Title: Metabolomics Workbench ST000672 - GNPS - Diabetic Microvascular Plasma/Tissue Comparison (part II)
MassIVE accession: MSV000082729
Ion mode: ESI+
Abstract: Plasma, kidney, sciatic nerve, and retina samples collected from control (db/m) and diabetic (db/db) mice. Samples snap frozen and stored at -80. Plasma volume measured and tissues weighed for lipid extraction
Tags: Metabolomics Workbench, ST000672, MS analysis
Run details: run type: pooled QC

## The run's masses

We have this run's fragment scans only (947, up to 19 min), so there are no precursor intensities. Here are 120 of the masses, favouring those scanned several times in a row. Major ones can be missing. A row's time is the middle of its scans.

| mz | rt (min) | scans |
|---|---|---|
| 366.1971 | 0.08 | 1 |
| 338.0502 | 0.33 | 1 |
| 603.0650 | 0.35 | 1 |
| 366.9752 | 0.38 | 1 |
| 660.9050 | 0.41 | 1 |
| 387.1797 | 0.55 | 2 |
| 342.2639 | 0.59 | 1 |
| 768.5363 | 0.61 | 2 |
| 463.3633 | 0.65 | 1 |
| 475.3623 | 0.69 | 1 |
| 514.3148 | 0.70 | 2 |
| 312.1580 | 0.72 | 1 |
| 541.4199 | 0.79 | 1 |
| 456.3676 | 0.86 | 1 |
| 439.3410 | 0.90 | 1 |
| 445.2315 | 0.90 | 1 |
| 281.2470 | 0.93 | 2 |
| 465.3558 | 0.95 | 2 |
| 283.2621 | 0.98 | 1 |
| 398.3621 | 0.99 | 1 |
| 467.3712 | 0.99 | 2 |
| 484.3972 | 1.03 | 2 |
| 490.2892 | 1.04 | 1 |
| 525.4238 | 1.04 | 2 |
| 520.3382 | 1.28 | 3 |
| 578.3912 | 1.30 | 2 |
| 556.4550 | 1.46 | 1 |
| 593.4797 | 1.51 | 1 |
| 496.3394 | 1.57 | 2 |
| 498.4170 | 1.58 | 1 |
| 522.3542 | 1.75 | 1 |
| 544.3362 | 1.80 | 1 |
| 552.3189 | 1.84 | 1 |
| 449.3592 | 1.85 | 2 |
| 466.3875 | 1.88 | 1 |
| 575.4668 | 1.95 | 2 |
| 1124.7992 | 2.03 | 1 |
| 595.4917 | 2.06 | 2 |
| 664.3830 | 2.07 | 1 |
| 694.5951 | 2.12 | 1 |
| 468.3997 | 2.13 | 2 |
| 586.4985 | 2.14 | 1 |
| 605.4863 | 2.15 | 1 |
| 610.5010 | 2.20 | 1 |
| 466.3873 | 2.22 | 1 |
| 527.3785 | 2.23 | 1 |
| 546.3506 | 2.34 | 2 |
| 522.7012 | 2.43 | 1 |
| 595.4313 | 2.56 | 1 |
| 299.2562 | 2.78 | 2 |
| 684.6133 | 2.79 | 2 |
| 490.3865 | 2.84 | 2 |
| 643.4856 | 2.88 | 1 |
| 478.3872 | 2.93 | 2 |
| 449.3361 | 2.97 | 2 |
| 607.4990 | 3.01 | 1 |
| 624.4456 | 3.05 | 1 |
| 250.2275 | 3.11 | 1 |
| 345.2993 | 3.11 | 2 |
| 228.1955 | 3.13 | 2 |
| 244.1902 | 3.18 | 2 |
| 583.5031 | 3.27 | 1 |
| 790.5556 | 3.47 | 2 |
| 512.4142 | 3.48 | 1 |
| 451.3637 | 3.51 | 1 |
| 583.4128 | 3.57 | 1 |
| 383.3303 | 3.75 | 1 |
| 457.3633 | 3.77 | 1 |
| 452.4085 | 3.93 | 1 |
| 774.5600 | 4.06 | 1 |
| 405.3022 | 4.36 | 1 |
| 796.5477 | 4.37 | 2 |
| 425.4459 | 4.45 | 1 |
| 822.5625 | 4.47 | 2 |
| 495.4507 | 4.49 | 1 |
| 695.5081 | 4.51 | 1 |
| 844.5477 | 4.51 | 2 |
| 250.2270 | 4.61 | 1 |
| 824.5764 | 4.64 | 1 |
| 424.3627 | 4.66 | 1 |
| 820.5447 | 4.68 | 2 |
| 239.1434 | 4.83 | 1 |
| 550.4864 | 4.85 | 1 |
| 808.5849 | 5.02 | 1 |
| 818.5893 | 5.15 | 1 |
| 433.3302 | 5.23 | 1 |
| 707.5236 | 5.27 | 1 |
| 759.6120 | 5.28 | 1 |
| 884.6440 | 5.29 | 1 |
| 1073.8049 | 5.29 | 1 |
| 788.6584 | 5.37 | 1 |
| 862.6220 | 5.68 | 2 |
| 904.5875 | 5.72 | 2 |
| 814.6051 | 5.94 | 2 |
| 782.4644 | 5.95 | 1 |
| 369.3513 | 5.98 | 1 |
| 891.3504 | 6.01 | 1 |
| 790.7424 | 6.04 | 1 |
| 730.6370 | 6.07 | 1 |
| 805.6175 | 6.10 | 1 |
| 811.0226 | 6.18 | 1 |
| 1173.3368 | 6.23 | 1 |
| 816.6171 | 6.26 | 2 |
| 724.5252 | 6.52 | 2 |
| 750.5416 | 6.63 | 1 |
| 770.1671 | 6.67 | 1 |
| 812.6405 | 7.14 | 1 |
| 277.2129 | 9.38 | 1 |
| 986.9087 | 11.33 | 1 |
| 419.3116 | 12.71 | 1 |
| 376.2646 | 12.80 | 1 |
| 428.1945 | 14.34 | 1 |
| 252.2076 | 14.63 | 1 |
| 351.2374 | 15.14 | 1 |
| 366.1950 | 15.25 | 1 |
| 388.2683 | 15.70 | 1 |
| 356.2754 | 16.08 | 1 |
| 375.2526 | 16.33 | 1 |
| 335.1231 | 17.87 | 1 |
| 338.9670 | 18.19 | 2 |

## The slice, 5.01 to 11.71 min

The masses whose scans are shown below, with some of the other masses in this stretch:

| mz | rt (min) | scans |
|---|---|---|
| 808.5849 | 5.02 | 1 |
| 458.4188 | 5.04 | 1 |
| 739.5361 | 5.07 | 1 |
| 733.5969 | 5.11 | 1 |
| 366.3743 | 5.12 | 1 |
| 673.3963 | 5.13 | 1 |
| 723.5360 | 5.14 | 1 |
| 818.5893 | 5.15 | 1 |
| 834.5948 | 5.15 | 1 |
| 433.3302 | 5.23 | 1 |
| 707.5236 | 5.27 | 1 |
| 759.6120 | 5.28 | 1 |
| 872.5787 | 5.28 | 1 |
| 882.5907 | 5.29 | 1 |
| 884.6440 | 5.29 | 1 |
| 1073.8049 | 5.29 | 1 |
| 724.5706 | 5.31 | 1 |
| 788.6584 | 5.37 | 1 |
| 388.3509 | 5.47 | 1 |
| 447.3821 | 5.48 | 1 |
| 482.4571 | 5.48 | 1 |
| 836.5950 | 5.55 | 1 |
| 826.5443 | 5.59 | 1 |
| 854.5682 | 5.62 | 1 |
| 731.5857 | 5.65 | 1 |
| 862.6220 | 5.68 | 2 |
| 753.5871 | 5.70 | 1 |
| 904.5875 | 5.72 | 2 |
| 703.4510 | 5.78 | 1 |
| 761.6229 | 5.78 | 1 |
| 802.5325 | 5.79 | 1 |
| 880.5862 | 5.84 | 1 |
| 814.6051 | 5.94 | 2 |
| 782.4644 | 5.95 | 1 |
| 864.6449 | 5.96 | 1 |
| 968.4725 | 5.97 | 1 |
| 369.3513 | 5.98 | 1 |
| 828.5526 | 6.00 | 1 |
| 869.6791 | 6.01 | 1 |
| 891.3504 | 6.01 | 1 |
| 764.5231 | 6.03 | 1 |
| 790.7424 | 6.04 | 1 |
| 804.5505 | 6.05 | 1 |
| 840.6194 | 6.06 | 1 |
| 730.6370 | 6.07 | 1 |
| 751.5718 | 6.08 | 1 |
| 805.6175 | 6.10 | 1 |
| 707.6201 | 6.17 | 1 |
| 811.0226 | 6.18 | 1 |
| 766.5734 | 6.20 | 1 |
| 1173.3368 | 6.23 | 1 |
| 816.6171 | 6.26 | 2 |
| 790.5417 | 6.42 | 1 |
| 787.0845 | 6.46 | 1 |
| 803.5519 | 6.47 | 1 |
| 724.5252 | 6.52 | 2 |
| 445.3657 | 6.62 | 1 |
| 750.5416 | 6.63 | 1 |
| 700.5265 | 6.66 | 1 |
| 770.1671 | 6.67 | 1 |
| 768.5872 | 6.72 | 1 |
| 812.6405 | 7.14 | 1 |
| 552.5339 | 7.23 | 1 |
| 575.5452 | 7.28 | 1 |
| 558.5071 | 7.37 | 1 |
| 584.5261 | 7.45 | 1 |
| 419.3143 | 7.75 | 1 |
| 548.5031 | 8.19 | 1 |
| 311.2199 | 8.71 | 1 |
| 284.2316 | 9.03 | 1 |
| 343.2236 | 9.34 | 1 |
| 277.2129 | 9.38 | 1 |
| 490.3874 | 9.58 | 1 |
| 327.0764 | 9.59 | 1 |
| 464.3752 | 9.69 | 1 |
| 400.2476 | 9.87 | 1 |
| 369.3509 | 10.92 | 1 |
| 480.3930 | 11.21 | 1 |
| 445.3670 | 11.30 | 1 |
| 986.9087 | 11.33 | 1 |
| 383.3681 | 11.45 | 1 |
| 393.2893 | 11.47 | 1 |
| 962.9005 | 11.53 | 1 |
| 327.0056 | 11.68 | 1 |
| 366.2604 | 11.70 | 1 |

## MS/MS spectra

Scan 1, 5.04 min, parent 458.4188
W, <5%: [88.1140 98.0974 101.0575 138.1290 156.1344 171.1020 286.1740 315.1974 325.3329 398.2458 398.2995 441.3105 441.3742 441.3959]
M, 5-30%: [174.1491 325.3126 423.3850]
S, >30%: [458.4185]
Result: Mass differences fit H2O + NH3 to 423.3850. By mass alone: 171.1020 C9H15O3+, 98.0974 C6H12N+. Formula: undetermined. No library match.

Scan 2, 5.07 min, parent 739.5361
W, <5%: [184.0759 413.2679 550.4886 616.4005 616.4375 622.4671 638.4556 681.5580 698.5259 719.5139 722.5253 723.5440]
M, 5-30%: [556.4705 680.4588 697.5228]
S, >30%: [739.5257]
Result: Tentative composition C39H77N2NaO7P+.

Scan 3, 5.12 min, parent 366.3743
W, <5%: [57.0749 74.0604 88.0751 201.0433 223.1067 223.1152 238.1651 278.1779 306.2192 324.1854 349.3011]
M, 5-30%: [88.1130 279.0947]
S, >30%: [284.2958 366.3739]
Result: [M+H]+ of C24H47NO; a weak lead is N-cyclohexyloctadecanamide, CCCCCCCCCCCCCCCCCC(=O)NC1CCCCC1 or something close to it. (p = 0.51).
Peaks: 88.1130 = C5H14N+ | 284.2958 = C18H38NO+ | 366.3739 = precursor

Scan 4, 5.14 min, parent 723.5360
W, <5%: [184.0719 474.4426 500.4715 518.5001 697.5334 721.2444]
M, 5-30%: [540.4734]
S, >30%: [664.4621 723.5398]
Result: Tentative composition C39H77N2NaO6P+.

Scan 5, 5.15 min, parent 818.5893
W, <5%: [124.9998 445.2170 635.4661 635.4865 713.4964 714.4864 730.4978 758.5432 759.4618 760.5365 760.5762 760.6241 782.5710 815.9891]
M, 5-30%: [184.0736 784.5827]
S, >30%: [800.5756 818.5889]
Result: Tentative composition C44H85NO10P+.

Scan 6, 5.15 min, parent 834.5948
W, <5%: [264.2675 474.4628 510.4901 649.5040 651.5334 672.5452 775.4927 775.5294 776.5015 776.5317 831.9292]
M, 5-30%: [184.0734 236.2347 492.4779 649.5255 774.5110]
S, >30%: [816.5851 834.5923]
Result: A weak lead: Hex2Cer 32:1;O2, C44H83NO13, [M+H]+. (p = 0.55).
Peaks: 264.2675 = C18H34N+ | 492.4779 = C32H62NO2+ | 510.4901 = C32H64NO3+ | 649.5255 = C36H73O9+ | 672.5452 = C38H74NO8+ | 774.5110 = C41H74O13+• | 816.5851 = C44H82NO12+ | 834.5923 = precursor

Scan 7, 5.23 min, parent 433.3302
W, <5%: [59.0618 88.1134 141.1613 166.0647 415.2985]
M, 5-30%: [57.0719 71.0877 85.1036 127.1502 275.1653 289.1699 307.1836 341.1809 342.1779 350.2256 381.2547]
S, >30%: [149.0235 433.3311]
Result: Ion formula C27H45O4+; adduct and structure open.

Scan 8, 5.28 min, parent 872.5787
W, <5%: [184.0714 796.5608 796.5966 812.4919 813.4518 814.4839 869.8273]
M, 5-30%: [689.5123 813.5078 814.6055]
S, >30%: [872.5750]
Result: Likely the lipid PC 40:6;O (C48H84NO9P, [M+Na]+). (p = 0.80).
Peaks: 813.5078 = C45H75NaO9P+ | 872.5750 = precursor

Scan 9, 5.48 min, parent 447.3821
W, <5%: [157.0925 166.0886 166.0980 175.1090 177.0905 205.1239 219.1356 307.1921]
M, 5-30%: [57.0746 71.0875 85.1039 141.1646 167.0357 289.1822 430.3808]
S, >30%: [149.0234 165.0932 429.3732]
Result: Mass differences fit H2O to 429.3732. By mass alone: 141.1646 C10H21+. Formula: undetermined. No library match.

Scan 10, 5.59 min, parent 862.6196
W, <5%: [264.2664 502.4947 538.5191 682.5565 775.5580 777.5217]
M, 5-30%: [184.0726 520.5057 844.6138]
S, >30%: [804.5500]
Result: A weak lead: Hex2Cer 34:1;O2, C46H87NO13, [M+H]+. A better scan would help confirm this. (p = 0.53).
Peaks: 804.5500 = C42H78NO13+ | 844.6138 = C46H86NO12+

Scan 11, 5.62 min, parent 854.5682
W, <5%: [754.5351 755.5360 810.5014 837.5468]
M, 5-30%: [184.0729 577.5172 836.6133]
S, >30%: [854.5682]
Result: Tentative composition C50H81NO8P+. (p = 0.73).
Peaks: 184.0729 = C5H15NO4P+ | 577.5172 = C37H69O4+ | 754.5351 = C49H73NO3P+ | 755.5360 = C46H76O6P+ | 837.5468 = C50H78O8P+ | 854.5682 = precursor

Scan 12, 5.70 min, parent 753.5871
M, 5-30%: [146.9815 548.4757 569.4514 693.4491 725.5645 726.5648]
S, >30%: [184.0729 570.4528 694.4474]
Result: Tentative composition C43H82N2O6P+. (p = 0.82).
Peaks: 184.0729 = C5H15NO4P+

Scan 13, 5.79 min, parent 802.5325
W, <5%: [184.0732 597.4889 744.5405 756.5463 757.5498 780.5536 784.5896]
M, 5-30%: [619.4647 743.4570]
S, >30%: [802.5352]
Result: Likely the lipid PC 36:5 (C44H78NO8P, [M+Na]+). (p = 0.85)

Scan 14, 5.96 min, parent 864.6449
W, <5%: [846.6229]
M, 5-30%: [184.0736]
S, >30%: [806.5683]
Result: Tentative composition C50H91NO8P+. (p = 0.62).
Peaks: 184.0736 = C5H15NO4P+ | 806.5683 = C46H81NO8P+

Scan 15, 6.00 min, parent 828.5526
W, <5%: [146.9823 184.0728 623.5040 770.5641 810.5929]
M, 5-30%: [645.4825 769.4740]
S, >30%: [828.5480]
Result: Ion formula C46H80NNaO8P+; adduct and structure open. (p = 0.92) Class: Glycerophospholipids.

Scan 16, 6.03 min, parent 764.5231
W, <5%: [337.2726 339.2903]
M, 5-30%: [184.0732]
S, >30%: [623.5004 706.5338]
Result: Ion formula C43H75NO8P+; adduct and structure open.

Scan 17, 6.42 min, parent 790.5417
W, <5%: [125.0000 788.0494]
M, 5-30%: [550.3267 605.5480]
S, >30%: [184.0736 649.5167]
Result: Tentative composition C45H77NO8P+. (p = 0.83). Class: Glycerophospholipids.
Peaks: 184.0736 = C5H15NO4P+ | 605.5480 = C39H73O4+

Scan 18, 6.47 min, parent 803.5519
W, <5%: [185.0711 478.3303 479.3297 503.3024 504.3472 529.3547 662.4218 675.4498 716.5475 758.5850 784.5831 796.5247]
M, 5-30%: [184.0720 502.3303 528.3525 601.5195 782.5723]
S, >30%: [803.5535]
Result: Tentative composition C42H80N2O10P+.

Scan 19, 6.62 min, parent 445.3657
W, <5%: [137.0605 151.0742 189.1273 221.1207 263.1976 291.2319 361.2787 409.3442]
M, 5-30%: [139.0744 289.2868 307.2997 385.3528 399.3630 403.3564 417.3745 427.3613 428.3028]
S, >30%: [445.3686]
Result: Tentative composition C29H49O3+. (p = 0.79).
Peaks: 137.0605 = C8H9O2+ | 189.1273 = C13H17O+ | 291.2319 = C19H31O2+ | 307.2997 = C21H39O+ | 399.3630 = C28H47O+ | 403.3564 = C27H47O2+ | 417.3745 = C28H49O2+ | 445.3686 = precursor

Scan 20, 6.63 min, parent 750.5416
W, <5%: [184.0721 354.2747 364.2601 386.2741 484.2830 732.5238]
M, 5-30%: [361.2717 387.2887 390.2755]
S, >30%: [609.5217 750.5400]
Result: Ion formula C43H77NO7P+; adduct and structure open.

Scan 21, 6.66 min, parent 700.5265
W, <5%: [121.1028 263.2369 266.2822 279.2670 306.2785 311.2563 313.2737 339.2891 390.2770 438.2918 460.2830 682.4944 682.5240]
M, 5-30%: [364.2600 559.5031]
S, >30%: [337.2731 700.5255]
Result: A weak lead: PE O-34:3, C39H74NO7P, [M+H]+. (p = 0.58).
Peaks: 337.2731 = C21H37O3+ | 364.2600 = C18H39NO4P+ | 460.2830 = C23H43NO6P+ | 700.5255 = precursor

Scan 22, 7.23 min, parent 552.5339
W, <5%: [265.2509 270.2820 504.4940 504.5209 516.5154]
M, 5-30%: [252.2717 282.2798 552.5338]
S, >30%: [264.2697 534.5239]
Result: Lipid: Cer 18:1;O2/17:0 (C35H69NO3, [M+H]+).
Peaks: 264.2697 = C18H34N+ | 282.2798 = C18H36NO+ | 516.5154 = C35H66NO+ | 534.5239 = C35H68NO2+ | 552.5338 = precursor

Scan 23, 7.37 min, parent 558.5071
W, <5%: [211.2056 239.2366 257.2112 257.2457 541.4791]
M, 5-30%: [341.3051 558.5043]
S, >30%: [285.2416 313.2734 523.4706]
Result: diacylglycerol; DG 14:0_16:0; C33H64O5; [M+NH4]+.
Peaks: 285.2416 = C17H33O3+ | 313.2734 = C19H37O3+ | 341.3051 = C21H41O3+ | 523.4706 = C33H63O4+ | 558.5043 = precursor

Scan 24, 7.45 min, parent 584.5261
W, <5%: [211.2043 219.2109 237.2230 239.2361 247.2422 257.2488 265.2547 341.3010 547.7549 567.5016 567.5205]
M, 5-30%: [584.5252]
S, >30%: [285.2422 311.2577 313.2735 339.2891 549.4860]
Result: Lipid: DG 32:1 (C35H66O5, [M+NH4]+).
Peaks: 285.2422 = C17H33O3+ | 311.2577 = C19H35O3+ | 313.2735 = C19H37O3+ | 339.2891 = C21H39O3+ | 549.4860 = C35H65O4+ | 584.5252 = precursor

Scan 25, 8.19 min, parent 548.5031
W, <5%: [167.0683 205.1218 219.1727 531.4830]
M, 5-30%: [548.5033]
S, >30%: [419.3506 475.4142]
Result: [M+NH4]+ of C35H62O3; probably Irganox 1076, CCCCCCCCCCCCCCCCCCOC(=O)CCc1cc(C(C)(C)C)c(O)c(C(C)(C)C)c1 or a near isomer. (p = 0.75). Class: Fatty Acyls.
Peaks: 419.3506 = C27H47O3+ | 475.4142 = C31H55O3+ | 548.5033 = precursor

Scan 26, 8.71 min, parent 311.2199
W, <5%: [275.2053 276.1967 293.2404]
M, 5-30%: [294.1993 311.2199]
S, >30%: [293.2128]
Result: Formula candidates: C18H31O4+ 0.90. The first would be C18H30O4 as [M+H]+. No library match.

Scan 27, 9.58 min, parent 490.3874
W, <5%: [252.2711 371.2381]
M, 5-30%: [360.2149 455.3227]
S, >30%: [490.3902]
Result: Tentative composition C30H52NO4+.

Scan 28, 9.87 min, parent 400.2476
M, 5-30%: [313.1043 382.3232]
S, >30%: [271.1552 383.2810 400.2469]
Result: Tentative composition C24H34NO4+.

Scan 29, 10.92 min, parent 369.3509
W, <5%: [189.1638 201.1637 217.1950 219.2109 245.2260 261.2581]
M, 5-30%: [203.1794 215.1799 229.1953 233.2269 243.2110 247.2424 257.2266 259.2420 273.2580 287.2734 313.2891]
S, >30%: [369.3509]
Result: [M+H-H2O]+ of C27H46O; a weak lead is Cholesterol, CC(C)CCCC(C)C1CCC2C3CC=C4CC(O)CCC4(C)C3CCC12C or something close to it. (p = 0.56).
Ranked candidates: 9% 5beta-Cholestane-3alpha,12alpha-diol, CC(C)CCCC(C)C1CCC2C3CCC4CC(O)CCC4(C)C3CC(O)C12C as [M+H-2H2O]+ | 9% Cholesterol, CC(C)CCCC(C)C1CCC2C3CC=C4CC(O)CCC4(C)C3CCC12C as [M+H-H2O]+ | 5% CCCCCCC(C)C1CCC2C3CC=C4CC(O)CCC4(C)C3CCC12C as [M+H-H2O]+ | 4% 5beta-cholestane-3alpha,7alpha-diol, CC(C)CCCC(C)C1CCC2C3C(O)CC4CC(O)CCC4(C)C3CCC12C as [M+H-2H2O]+ | 73% other
Peaks: 189.1638 = C14H21+ | 201.1637 = C15H21+ | 203.1794 = C15H23+ | 215.1799 = C16H23+ | 217.1950 = C16H25+ | 219.2109 = C16H27+ | 229.1953 = C17H25+ | 233.2269 = C17H29+ | 243.2110 = C18H27+ | 245.2260 = C18H29+ | 247.2424 = C18H31+ | 257.2266 = C19H29+ | 259.2420 = C19H31+ | 261.2581 = C19H33+ | 273.2580 = C20H33+ | 287.2734 = C21H35+ | 313.2891 = C23H37+ | 369.3509 = precursor

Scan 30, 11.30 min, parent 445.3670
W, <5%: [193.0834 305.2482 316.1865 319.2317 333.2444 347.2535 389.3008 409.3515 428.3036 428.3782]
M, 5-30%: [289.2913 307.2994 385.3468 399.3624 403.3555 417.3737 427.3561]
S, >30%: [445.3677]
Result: Ion formula C29H49O3+; adduct and structure open. (p = 0.97).
Peaks: 305.2482 = C20H33O2+ | 307.2994 = C21H39O+ | 333.2444 = C21H33O3+ | 385.3468 = C27H45O+ | 399.3624 = C28H47O+ | 403.3555 = C27H47O2+ | 417.3737 = C28H49O2+ | 427.3561 = C29H47O2+ | 445.3677 = precursor

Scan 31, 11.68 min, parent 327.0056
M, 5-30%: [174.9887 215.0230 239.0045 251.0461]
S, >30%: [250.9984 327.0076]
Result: Formula candidates: C12H8FN2O6S+ 0.46. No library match.

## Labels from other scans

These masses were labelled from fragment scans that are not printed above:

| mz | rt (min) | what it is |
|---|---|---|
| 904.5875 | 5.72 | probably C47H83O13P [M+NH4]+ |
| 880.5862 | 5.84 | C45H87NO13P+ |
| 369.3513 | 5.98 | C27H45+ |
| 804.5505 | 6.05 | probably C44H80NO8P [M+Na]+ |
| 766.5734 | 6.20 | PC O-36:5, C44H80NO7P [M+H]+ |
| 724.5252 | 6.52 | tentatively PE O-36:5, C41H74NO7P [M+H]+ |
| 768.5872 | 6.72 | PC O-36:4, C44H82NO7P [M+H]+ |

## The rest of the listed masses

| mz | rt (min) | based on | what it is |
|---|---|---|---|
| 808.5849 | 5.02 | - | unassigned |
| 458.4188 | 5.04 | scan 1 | unassigned |
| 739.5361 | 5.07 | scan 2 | tentatively C39H77N2NaO7P+ |
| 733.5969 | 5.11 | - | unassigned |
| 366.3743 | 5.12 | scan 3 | tentatively N-cyclohexyloctadecanamide or an isomer, C24H47NO [M+H]+, usually a lab contaminant |
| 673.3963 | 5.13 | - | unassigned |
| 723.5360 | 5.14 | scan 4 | tentatively C39H77N2NaO6P+ |
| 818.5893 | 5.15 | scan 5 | tentatively C44H85NO10P+ |
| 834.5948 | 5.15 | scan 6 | tentatively Hex2Cer 32:1;O2, C44H83NO13 [M+H]+ |
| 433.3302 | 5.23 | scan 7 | probably C27H45O4+ |
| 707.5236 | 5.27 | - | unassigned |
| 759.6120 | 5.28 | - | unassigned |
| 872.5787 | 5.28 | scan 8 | likely PC 40:6;O, C48H84NO9P [M+Na]+ |
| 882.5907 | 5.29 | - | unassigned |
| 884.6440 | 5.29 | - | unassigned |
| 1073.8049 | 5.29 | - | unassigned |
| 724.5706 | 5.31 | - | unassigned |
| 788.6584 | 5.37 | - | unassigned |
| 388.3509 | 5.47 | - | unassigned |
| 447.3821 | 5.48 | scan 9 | unassigned |
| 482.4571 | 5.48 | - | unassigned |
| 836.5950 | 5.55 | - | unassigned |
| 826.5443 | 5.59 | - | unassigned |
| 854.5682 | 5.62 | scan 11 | tentatively C50H81NO8P+ |
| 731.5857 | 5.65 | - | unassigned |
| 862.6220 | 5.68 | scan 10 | tentatively Hex2Cer 34:1;O2, C46H87NO13 [M+H]+ |
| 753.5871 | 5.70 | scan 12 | tentatively C43H82N2O6P+ |
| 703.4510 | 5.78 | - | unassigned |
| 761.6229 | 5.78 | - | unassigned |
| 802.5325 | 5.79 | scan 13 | likely PC 36:5, C44H78NO8P [M+Na]+ |
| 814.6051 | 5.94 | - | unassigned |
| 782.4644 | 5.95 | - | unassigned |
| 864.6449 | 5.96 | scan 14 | tentatively C50H91NO8P+ |
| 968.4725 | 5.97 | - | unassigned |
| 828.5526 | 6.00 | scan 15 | C46H80NNaO8P+ |
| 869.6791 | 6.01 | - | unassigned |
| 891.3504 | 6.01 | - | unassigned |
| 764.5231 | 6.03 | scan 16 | probably C43H75NO8P+ |
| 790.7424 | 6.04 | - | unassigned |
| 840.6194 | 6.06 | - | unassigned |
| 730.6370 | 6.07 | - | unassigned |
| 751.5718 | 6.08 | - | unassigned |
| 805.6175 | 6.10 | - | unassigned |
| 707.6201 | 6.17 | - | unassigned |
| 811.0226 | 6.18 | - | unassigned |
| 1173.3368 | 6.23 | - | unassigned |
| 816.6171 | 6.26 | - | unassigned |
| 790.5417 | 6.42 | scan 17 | tentatively C45H77NO8P+ |
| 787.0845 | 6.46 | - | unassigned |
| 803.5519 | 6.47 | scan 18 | tentatively C42H80N2O10P+ |
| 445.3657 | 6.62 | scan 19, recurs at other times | tentatively C29H49O3+ (perhaps background, or a peak's tail) |
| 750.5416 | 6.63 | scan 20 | probably C43H77NO7P+ |
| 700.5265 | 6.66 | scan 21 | tentatively PE O-34:3, C39H74NO7P [M+H]+ |
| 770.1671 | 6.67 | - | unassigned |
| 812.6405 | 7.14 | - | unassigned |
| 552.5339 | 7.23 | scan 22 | Cer 18:1;O2/17:0, C35H69NO3 [M+H]+ |
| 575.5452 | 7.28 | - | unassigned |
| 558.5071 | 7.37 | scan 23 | DG 14:0_16:0, C33H64O5 [M+NH4]+ |
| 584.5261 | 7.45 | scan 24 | DG 32:1, C35H66O5 [M+NH4]+ |
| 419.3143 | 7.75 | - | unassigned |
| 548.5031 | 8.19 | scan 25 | likely Irganox 1076 or an isomer, C35H62O3 [M+NH4]+, usually a lab contaminant |
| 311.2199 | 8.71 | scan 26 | unassigned |
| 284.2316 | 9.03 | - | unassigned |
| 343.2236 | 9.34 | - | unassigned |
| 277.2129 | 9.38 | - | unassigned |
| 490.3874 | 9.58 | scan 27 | tentatively C30H52NO4+ |
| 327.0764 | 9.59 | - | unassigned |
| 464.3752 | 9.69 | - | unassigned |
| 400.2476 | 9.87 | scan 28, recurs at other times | tentatively C24H34NO4+ (perhaps background, or a peak's tail) |
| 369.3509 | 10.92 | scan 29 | tentatively Cholesterol or an isomer, C27H46O [M+H-H2O]+ |
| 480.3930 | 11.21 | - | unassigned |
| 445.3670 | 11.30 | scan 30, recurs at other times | C29H49O3+ (perhaps background, or a peak's tail) |
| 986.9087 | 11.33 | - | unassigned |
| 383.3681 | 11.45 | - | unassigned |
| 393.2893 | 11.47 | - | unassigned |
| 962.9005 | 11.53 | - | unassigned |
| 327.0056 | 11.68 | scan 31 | unassigned |
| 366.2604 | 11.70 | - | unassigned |